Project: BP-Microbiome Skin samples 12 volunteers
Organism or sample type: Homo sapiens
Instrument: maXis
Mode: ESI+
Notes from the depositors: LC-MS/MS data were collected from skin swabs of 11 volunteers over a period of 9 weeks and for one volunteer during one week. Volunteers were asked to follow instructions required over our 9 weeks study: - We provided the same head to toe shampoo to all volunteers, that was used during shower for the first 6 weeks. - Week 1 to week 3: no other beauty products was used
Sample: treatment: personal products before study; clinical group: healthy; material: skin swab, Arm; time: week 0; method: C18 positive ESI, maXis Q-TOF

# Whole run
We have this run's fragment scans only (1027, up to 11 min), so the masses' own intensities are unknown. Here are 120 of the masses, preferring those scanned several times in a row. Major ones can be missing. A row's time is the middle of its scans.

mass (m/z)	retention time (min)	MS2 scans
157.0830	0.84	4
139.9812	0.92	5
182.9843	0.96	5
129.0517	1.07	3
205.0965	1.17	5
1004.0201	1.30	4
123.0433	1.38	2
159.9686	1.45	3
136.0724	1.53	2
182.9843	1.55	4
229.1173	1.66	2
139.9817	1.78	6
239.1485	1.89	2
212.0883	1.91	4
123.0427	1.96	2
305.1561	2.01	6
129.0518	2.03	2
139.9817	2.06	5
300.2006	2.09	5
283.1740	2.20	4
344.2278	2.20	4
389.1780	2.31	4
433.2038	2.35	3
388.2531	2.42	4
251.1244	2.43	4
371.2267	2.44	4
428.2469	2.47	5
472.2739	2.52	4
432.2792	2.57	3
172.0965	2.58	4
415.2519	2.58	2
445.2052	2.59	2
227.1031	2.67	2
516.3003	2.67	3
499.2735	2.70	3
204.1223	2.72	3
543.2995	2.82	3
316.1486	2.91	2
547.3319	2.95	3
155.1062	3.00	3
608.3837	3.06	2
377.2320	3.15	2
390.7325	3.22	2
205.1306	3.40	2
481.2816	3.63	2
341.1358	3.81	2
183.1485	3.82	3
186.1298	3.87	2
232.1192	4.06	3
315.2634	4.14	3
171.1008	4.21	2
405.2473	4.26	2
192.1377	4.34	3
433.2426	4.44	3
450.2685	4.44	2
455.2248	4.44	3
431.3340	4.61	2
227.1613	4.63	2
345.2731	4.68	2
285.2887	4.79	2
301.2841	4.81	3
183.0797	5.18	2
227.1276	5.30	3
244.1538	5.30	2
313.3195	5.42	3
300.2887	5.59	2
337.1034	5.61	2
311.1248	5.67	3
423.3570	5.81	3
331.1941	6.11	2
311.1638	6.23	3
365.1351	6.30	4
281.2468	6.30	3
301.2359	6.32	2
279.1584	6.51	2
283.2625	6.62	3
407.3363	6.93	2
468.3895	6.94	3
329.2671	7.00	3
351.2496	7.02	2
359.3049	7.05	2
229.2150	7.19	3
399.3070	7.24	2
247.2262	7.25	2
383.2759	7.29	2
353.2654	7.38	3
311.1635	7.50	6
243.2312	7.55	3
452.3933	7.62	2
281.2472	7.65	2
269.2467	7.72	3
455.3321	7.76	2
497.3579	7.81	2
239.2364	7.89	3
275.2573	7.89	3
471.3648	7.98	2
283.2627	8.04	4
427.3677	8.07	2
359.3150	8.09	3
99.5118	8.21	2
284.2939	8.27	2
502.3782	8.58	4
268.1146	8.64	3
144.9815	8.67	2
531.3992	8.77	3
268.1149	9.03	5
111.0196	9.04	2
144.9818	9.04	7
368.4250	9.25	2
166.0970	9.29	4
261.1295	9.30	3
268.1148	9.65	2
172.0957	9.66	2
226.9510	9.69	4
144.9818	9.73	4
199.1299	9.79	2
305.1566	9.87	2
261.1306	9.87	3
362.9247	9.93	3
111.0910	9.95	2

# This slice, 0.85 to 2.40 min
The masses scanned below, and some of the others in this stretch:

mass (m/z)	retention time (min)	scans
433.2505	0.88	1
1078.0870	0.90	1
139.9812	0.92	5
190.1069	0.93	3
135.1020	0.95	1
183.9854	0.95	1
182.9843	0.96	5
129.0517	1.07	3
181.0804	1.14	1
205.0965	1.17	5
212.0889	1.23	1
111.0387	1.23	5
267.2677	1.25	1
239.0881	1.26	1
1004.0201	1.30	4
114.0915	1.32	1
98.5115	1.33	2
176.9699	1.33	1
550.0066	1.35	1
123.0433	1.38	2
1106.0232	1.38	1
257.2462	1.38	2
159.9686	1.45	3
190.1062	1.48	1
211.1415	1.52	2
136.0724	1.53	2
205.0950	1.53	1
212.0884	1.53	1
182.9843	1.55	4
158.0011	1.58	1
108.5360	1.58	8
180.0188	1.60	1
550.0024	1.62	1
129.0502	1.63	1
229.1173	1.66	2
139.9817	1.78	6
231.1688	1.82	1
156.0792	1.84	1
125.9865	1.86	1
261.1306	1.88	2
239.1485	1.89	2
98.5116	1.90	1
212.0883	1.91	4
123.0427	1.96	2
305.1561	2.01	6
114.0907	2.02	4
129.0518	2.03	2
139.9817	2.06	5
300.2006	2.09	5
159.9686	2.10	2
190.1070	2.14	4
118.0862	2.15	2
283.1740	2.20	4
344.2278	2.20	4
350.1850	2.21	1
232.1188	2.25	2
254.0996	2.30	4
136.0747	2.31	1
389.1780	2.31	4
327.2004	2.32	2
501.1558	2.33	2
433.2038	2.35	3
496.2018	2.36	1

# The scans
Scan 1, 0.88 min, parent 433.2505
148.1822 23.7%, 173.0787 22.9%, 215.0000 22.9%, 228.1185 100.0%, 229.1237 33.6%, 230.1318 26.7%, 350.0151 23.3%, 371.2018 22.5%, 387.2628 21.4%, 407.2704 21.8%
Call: Tentatively Dexpanthenol, CC(C)(CO)C(O)C(=O)NCCCO (C9H19NO4, [2M+Na]+). This ion alone may not settle the call. Confidence 0.57.
Assigned peaks:
- 371.2018 C17H32NaO7+ (loss of CH6N2O)
- 228.1185 C9H19NNaO4+
- 173.0787 C6H14NaO4+

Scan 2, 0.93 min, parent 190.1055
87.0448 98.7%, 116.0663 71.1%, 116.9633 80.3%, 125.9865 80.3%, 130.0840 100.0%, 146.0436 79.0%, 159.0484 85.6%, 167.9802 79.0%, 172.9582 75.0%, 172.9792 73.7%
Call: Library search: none. Formula: undetermined. Losses from the precursor: C2H4O2 to 130.0840.

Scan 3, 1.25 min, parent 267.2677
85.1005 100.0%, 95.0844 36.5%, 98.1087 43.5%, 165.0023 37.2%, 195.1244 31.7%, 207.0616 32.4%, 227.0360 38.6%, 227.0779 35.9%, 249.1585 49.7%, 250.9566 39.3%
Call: C18H35O+; most likely C18H34O as [M+H]+. No structure assigned. Some main peaks are unassigned, so the spectrum may be mixed.

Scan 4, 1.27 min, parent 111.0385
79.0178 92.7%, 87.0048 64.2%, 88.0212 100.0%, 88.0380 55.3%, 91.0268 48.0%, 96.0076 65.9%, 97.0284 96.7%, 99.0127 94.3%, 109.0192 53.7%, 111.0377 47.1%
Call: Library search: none. Formula: undetermined.

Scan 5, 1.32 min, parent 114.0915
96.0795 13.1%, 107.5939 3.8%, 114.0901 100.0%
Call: C6H12NO+; most likely C6H11NO as [M+H]+. No structure assigned. A better scan would help confirm this. Confidence 0.71.
Assigned peaks:
- 114.0901 C6H12NO+ precursor
- 96.0795 C6H10N+ (loss of H2O)

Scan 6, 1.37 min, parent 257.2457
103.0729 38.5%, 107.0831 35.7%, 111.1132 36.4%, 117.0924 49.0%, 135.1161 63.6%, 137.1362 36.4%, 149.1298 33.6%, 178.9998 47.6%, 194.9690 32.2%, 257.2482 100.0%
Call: Ion formula probably C16H33O2+. A better scan would help confirm this. Some main peaks are unassigned, so the spectrum may be mixed.

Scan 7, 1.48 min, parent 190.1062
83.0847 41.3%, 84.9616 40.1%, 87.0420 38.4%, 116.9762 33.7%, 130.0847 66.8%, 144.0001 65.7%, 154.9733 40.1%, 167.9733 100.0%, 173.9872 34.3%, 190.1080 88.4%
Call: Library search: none. Formula: undetermined. Losses from the precursor: C2H4O2 to 130.0847. Small ions: 83.0847 C6H11+.

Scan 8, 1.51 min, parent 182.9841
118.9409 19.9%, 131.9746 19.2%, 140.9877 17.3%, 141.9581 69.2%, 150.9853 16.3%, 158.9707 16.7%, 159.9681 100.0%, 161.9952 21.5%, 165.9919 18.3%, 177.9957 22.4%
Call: Reads as inorganic or metal-containing ion. A better scan would help confirm this. Confidence 0.78.

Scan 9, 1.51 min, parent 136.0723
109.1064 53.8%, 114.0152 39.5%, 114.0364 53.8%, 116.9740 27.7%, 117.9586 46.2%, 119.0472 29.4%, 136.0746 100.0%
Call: Ion formula probably C6H11NNaO+. This ion alone may not settle the call. Some main peaks are unassigned, so the spectrum may be mixed.

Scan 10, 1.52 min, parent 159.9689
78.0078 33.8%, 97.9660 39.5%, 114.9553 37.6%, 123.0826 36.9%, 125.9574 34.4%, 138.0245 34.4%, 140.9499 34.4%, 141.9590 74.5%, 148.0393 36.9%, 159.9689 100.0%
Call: Ion formula probably C4H2NO4S+. A better scan would help confirm this. Some main peaks are unassigned, so the spectrum may be mixed.

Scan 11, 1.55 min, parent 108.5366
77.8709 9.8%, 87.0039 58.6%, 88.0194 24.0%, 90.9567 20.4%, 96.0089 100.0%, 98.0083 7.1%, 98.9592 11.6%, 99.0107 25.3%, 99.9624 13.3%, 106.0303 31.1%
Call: Reads as inorganic or metal-containing ion. A better scan would help confirm this. Confidence 0.60.

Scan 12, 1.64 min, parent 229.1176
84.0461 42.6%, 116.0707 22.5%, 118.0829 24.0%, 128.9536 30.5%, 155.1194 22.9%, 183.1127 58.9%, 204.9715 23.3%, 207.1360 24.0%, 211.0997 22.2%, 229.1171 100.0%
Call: C10H17N2O4+; most likely C10H16N2O4 as [M+H]+. No structure assigned. Some main peaks are unassigned, so the spectrum may be mixed.

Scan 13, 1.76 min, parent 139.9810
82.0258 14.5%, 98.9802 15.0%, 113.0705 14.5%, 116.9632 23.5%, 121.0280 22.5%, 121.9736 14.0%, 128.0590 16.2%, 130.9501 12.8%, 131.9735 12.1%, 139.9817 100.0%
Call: Reads as inorganic or metal-containing ion. A better scan would help confirm this. Confidence 0.71.

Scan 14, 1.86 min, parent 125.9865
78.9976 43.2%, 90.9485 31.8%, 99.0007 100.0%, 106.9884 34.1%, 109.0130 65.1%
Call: Reads as inorganic or metal-containing ion. A better scan would help confirm this. Confidence 0.51.

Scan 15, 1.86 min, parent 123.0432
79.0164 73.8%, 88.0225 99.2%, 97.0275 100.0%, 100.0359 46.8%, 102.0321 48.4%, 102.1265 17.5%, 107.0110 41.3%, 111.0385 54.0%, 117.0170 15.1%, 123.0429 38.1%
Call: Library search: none. Formula: undetermined.

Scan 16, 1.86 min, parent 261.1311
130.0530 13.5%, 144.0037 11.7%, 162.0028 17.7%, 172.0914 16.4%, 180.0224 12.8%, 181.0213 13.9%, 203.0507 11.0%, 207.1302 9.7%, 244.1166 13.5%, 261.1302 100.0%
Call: Ion formula probably C10H22NaO6+. This ion alone may not settle the call.

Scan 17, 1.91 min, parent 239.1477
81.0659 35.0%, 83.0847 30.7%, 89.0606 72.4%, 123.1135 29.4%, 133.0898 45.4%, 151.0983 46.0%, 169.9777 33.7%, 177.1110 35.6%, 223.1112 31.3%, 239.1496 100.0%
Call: Ion formula C10H23O6+; adduct and structure open. A better scan would help confirm this.

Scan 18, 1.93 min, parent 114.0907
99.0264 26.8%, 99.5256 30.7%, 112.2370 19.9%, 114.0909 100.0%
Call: Ion formula probably C6H12NO+. A better scan would help confirm this.

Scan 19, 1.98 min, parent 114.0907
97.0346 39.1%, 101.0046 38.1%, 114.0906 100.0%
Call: Ion formula C6H12NO+; adduct and structure open. A better scan would help confirm this.

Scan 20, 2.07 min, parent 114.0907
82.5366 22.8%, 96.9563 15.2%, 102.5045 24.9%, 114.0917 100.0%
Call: Ion formula probably C6H12NO+. A better scan would help confirm this.

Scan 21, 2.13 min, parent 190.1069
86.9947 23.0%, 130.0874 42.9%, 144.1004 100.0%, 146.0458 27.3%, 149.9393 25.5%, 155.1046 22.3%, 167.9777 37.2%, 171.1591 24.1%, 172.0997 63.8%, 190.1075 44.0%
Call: Ion formula C8H16NO4+; adduct and structure open. Some main peaks are unassigned, so the spectrum may be mixed.

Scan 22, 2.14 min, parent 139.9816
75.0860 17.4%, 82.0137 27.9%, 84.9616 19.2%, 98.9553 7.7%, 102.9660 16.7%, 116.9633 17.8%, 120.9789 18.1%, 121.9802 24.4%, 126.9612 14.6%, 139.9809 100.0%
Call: Reads as inorganic or metal-containing ion. A better scan would help confirm this. Confidence 0.67.

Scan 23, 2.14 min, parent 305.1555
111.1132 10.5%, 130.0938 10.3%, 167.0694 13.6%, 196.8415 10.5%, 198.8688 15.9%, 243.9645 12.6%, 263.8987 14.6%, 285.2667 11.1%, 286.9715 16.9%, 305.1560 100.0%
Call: Ion formula probably C12H26NaO7+. This ion alone may not settle the call.

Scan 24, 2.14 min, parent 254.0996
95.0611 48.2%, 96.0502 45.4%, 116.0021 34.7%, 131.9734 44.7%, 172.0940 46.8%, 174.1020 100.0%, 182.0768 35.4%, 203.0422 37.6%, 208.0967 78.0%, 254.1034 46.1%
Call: Ion formula probably C10H17NNaO5+. This ion alone may not settle the call. Some main peaks are unassigned, so the spectrum may be mixed.

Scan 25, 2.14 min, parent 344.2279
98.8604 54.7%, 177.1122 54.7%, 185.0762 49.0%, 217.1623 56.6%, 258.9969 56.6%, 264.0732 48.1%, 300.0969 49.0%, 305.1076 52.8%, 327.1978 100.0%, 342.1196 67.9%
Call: Ion formula C14H34NO8+; adduct and structure open. A better scan would help confirm this. Some main peaks are unassigned, so the spectrum may be mixed.

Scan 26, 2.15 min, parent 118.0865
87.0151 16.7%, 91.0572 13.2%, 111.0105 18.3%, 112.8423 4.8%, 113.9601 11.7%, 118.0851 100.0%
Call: Ion formula probably C5H12NO2+.

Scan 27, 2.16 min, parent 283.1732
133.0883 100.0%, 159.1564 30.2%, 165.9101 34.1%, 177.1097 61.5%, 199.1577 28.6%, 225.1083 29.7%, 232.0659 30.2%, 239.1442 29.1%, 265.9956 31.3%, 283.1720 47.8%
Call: Ion formula C12H27O7+; adduct and structure open. A better scan would help confirm this. Some main peaks are unassigned, so the spectrum may be mixed.

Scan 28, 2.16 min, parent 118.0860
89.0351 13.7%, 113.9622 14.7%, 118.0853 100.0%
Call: Ion formula probably C5H12NO2+. A better scan would help confirm this.

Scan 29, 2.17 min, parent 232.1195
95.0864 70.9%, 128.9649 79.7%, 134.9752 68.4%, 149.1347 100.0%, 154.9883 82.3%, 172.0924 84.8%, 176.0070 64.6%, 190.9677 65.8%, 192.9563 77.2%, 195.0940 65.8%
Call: Ion formula probably C10H18NO5+. A better scan would help confirm this. Some main peaks are unassigned, so the spectrum may be mixed.

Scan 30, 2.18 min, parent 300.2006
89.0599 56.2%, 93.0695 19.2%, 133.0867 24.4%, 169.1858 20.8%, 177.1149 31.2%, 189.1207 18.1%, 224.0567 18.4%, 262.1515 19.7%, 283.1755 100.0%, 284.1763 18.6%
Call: Ion formula C12H30NO7+; adduct and structure open. A better scan would help confirm this. Some main peaks are unassigned, so the spectrum may be mixed.

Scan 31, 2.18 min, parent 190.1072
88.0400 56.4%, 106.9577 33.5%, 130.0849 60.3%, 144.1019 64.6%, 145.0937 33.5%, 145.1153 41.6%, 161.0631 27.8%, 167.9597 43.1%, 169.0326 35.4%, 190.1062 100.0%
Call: Ion formula C8H16NO4+; adduct and structure open. Some main peaks are unassigned, so the spectrum may be mixed.

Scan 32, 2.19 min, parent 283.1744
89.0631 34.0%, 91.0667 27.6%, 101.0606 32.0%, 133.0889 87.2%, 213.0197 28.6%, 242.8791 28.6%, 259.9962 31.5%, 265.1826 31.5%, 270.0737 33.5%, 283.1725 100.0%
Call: Ion formula C12H27O7+; adduct and structure open. A better scan would help confirm this. Some main peaks are unassigned, so the spectrum may be mixed.

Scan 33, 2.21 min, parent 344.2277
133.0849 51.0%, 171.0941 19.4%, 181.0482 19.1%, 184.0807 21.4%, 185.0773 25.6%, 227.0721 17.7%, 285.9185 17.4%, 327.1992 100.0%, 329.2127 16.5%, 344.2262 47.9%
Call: Ion formula C14H34NO8+; adduct and structure open. A better scan would help confirm this.

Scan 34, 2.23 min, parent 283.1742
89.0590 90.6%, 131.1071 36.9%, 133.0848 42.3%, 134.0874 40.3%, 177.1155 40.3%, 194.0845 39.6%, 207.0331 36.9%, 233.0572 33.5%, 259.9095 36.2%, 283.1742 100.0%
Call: Ion formula C12H27O7+; adduct and structure open. A better scan would help confirm this. Some main peaks are unassigned, so the spectrum may be mixed.

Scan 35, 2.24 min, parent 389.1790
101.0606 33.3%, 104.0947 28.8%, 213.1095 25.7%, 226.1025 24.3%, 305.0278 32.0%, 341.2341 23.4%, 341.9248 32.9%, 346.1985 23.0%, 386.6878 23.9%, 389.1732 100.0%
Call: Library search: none. Formula: undetermined. Small ions: 101.0606 C5H9O2+.

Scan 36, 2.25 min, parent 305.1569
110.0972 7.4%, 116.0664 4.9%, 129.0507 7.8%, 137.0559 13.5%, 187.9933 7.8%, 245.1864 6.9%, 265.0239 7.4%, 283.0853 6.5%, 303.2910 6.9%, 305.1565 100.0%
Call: Ion formula C12H26NaO7+; adduct and structure open. This ion alone may not settle the call.

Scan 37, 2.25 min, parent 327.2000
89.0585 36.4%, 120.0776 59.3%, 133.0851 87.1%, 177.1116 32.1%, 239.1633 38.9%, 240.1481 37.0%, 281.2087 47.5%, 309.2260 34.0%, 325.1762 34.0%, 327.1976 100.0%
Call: Tentatively heptaethylene glycol, OCCOCCOCCOCCOCCOCCOCCO (C14H30O8, [M+H]+).

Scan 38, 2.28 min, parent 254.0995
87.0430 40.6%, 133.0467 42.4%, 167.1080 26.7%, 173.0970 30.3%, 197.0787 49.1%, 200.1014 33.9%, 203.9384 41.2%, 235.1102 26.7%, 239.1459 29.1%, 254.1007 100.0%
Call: Ion formula probably C10H17NNaO5+. This ion alone may not settle the call.

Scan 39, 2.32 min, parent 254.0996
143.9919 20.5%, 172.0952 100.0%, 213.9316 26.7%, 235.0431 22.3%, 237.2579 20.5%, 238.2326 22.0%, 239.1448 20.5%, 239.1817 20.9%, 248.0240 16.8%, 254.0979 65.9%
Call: Ion formula probably C10H17NNaO5+. This ion alone may not settle the call. Some main peaks are unassigned, so the spectrum may be mixed.

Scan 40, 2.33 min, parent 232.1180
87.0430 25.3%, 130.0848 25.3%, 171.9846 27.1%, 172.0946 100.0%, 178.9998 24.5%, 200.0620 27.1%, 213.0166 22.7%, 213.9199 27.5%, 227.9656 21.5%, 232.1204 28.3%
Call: Ion formula C10H18NO5+; adduct and structure open. A better scan would help confirm this. Some main peaks are unassigned, so the spectrum may be mixed.

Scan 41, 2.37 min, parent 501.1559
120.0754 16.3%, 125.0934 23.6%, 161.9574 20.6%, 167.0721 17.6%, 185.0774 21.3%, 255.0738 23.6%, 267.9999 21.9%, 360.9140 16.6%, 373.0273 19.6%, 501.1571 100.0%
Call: Ion formula probably C20H30NaO13+. This ion alone may not settle the call.

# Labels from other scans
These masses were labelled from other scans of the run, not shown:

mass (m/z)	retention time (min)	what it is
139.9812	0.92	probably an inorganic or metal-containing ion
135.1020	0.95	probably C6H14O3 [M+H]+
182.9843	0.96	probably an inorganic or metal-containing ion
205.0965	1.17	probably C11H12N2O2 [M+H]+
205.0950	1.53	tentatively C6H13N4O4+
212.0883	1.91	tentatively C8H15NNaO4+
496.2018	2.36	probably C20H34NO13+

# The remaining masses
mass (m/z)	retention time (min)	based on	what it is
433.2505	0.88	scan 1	tentatively Dexpanthenol, C9H19NO4 [2M+Na]+
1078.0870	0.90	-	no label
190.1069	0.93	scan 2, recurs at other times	no label (perhaps background, or a peak's tail)
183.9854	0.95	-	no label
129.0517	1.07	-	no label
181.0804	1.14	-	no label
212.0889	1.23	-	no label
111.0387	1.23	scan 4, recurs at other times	no label (perhaps background, or a peak's tail)
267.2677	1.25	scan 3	probably C18H34O [M+H]+ (the spectrum may be mixed)
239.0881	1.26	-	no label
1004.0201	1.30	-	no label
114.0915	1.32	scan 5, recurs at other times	probably C6H11NO [M+H]+ (perhaps background, or a peak's tail)
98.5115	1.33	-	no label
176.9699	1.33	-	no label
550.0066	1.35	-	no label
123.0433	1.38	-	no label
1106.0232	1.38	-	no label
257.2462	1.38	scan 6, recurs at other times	tentatively C16H33O2+ (the spectrum may be mixed) (perhaps background, or a peak's tail)
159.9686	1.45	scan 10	tentatively C4H2NO4S+ (the spectrum may be mixed)
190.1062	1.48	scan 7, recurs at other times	no label (perhaps background, or a peak's tail)
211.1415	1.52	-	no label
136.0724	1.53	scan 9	tentatively C6H11NNaO+ (the spectrum may be mixed)
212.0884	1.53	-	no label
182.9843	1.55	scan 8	probably an inorganic or metal-containing ion
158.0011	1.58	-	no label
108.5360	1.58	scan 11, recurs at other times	probably an inorganic or metal-containing ion (perhaps background, or a peak's tail)
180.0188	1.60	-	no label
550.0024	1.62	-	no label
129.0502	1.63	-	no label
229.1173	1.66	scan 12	probably C10H16N2O4 [M+H]+ (the spectrum may be mixed)
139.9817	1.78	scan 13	probably an inorganic or metal-containing ion
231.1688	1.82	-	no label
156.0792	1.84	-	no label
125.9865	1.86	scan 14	probably an inorganic or metal-containing ion
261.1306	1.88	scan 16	tentatively C10H22NaO6+
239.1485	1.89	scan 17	probably C10H23O6+, in a PEG-type series, so probably a contaminant
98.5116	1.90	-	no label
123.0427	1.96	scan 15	no label
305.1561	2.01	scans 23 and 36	tentatively C12H26NaO7+
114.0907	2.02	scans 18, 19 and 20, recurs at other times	tentatively C6H12NO+ (perhaps background, or a peak's tail)
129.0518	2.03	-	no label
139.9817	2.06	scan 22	probably an inorganic or metal-containing ion
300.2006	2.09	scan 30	probably C12H30NO7+ (the spectrum may be mixed)
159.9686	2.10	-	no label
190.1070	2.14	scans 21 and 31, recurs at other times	probably C8H16NO4+ (the spectrum may be mixed) (perhaps background, or a peak's tail)
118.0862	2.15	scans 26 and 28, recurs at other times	tentatively C5H12NO2+ (perhaps background, or a peak's tail)
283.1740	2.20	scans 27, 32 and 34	probably C12H27O7+ (the spectrum may be mixed), in a PEG-type series, so probably a contaminant
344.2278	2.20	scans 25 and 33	probably C14H34NO8+ (the spectrum may be mixed)
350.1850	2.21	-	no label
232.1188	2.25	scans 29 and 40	tentatively C10H18NO5+ (the spectrum may be mixed)
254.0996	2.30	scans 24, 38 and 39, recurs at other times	tentatively C10H17NNaO5+ (the spectrum may be mixed) (perhaps background, or a peak's tail)
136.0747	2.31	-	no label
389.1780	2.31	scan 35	no label
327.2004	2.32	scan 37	tentatively heptaethylene glycol, C14H30O8 [M+H]+, usually a lab contaminant
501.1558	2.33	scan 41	tentatively C20H30NaO13+
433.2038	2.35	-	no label